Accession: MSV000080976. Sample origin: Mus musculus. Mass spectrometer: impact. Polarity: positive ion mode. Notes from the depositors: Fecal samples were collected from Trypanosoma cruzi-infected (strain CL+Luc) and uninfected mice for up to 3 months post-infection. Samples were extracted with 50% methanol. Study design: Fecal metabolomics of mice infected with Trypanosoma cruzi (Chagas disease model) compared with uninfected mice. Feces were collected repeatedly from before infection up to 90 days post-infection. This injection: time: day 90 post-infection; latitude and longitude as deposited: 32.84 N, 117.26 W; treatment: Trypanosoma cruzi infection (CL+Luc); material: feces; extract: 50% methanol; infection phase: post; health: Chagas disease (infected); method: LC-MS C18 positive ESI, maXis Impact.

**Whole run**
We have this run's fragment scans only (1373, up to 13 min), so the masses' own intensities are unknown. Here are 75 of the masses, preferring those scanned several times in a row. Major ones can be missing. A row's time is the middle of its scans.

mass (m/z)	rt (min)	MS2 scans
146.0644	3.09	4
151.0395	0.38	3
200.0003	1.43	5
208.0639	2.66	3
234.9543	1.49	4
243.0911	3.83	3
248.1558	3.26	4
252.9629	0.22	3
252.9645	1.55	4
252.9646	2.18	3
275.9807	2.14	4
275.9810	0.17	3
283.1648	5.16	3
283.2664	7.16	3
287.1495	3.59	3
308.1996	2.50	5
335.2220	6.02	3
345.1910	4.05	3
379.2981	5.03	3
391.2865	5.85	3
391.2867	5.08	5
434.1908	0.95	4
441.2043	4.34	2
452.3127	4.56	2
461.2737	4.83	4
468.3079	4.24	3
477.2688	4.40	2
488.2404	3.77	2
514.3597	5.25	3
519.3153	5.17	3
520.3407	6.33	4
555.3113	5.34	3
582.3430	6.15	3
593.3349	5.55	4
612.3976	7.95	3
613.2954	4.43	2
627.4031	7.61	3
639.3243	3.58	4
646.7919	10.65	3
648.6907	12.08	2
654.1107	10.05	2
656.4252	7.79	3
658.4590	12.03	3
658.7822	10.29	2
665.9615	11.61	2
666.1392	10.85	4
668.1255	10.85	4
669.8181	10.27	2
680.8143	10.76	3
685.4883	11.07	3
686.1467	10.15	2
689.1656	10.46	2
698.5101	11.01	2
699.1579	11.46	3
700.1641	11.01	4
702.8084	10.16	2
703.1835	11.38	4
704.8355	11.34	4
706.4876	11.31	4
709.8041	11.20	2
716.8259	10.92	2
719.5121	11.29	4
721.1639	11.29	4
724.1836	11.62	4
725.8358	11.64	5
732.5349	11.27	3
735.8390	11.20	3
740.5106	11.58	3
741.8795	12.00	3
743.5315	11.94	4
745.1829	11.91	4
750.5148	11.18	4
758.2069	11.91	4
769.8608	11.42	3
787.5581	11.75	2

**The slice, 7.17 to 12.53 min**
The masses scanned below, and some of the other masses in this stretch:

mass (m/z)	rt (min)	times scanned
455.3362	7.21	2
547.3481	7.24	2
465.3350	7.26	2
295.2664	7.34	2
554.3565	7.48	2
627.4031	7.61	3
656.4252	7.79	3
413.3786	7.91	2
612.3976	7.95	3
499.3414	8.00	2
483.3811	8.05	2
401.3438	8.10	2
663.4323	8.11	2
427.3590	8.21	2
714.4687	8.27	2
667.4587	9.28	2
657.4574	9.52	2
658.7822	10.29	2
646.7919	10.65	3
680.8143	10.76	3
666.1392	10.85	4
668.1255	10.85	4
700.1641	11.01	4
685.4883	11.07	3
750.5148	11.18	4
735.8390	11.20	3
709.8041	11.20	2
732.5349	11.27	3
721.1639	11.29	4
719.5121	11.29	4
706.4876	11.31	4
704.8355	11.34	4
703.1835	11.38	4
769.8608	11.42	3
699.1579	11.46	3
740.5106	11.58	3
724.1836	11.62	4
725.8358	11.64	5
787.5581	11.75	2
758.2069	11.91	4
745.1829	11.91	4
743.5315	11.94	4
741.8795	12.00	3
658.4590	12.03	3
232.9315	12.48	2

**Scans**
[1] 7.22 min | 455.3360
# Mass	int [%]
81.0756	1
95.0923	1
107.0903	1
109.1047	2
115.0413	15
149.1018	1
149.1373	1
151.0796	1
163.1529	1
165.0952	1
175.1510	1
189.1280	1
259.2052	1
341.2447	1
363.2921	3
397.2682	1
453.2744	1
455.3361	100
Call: Ion formula probably C24H48NaO6+. A better scan would help confirm this.

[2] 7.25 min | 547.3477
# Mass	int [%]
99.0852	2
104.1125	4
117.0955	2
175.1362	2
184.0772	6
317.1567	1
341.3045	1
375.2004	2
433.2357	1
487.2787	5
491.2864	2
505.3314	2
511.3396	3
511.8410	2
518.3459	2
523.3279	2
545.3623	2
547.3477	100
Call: Precursor loses C4H8 to 491.2864. No formula scored well. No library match.

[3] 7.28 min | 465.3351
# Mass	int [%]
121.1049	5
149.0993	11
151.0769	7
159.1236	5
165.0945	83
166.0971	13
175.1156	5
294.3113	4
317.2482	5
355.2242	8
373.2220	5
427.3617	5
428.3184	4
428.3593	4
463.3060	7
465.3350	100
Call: Composition C29H46NaO3+; not identified further. Another ion of the same compound would help confirm this.

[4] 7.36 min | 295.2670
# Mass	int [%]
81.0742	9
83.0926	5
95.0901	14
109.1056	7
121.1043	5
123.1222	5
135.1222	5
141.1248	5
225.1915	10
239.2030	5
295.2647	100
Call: Ion formula probably C19H35O2+. A better scan would help confirm this.

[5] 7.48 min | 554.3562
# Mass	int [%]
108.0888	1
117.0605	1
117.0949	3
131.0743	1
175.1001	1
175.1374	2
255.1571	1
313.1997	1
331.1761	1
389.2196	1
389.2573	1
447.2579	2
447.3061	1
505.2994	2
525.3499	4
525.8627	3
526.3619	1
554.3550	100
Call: Precursor loses CO to 526.3619. No formula scored well. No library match.

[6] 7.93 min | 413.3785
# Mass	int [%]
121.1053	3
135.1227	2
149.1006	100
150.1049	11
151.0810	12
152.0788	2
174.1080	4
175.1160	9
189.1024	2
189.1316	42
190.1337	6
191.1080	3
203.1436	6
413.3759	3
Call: Ion formula probably C29H49O+. A better scan would help confirm this. Much of the strong signal is not assigned to this ion.

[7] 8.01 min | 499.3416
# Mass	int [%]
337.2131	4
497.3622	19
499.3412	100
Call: Ion formula probably C29H48NaO5+. A better scan would help confirm this.

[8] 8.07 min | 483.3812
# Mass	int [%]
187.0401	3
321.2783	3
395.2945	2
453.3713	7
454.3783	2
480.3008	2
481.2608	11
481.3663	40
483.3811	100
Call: Ion formula probably C30H52NaO3+. A better scan would help confirm this.

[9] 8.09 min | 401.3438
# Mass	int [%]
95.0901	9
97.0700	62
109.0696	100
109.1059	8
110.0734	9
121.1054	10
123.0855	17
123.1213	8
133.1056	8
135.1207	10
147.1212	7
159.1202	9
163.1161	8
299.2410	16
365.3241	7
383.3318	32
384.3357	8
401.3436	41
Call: C27H45O2+; most likely C27H44O2 as [M+H]+. No structure assigned. Much of the strong signal is not assigned to this ion.

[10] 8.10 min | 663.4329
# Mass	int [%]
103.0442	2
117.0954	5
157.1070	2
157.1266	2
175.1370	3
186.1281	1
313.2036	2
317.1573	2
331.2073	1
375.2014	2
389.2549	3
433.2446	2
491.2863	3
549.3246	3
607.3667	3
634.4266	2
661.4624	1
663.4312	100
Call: Precursor loses C4H8 to 607.3667. No formula scored well. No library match.

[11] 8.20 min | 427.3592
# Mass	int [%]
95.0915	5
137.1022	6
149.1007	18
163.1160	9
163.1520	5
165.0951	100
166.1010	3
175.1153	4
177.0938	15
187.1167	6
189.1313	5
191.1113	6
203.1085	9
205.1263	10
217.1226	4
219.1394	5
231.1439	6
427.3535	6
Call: Ion formula probably C29H47O2+. A better scan would help confirm this. Much of the strong signal is not assigned to this ion.

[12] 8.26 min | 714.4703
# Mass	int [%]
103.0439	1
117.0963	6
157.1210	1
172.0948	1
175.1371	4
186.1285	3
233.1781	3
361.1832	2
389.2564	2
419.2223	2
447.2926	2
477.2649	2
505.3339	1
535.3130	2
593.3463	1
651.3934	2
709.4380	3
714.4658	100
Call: No formula scored well. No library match.

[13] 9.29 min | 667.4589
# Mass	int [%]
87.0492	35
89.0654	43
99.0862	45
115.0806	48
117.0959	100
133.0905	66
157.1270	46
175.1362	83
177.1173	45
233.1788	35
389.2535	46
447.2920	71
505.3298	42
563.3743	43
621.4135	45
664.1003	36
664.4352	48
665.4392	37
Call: Precursor loses C2H6O to 621.4135. No formula scored well. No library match.

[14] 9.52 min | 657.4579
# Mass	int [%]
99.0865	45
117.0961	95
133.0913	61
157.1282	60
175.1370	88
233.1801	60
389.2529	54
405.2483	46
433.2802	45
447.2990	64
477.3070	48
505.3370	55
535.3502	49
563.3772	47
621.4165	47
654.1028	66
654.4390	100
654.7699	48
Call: Ion formula probably C34H66NaO10+. This spectrum alone may not be enough to confirm it. Much of the strong signal is not assigned to this ion.

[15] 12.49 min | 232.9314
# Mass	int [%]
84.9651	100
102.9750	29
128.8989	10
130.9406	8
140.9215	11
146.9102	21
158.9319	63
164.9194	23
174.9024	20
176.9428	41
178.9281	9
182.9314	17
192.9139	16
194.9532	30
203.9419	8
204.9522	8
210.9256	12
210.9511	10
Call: Likely inorganic or metal-containing ion. Confidence 0.80.

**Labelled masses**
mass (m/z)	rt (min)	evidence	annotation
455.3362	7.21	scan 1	tentatively C24H48NaO6+
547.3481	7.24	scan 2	unknown
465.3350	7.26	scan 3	probably C29H46NaO3+
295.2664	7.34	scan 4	tentatively C19H35O2+
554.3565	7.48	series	probably an ethoxylated polymer, one of a series with steps of C2H4O
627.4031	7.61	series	probably an ethoxylated polymer, one of a series with steps of C2H4O
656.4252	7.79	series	probably an ethoxylated polymer, one of a series with steps of C2H4O
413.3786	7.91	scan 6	tentatively C29H49O+ (the spectrum may be mixed)
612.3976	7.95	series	probably an ethoxylated polymer, one of a series with steps of C2H4O
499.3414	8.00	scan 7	tentatively C29H48NaO5+
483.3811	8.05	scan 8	tentatively C30H52NaO3+
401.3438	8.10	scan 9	probably C27H44O2 [M+H]+ (the spectrum may be mixed)
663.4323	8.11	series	probably an ethoxylated polymer, one of a series with steps of C2H4O
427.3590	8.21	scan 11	tentatively C29H47O2+ (the spectrum may be mixed)
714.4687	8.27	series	probably an ethoxylated polymer, one of a series with steps of C2H4O
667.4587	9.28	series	probably an ethoxylated polymer, one of a series with steps of C2H4O
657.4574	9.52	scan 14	tentatively C34H66NaO10+ (the spectrum may be mixed), in a PEG-type series, so probably a contaminant
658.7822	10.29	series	probably an ethoxylated polymer, one of a series with steps of C2H4O
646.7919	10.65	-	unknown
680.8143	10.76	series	probably an ethoxylated polymer, one of a series with steps of C2H4O
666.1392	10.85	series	probably an ethoxylated polymer, one of a series with steps of C2H4O
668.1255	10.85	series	probably an ethoxylated polymer, one of a series with steps of C2H4O
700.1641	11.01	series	probably an ethoxylated polymer, one of a series with steps of C2H4O
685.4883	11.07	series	probably an ethoxylated polymer, one of a series with steps of C2H4O
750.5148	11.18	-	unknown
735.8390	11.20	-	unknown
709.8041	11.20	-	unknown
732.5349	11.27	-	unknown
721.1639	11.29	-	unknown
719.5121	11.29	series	probably an ethoxylated polymer, one of a series with steps of C2H4O
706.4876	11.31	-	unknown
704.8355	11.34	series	probably an ethoxylated polymer, one of a series with steps of C2H4O
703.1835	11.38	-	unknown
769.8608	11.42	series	probably an ethoxylated polymer, one of a series with steps of C2H4O
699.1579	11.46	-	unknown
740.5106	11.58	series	probably an ethoxylated polymer, one of a series with steps of C2H4O
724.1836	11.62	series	probably an ethoxylated polymer, one of a series with steps of C2H4O
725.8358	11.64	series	probably an ethoxylated polymer, one of a series with steps of C2H4O
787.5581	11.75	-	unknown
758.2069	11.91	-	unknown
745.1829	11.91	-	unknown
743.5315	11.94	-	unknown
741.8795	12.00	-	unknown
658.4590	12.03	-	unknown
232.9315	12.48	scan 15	probably an inorganic or metal-containing ion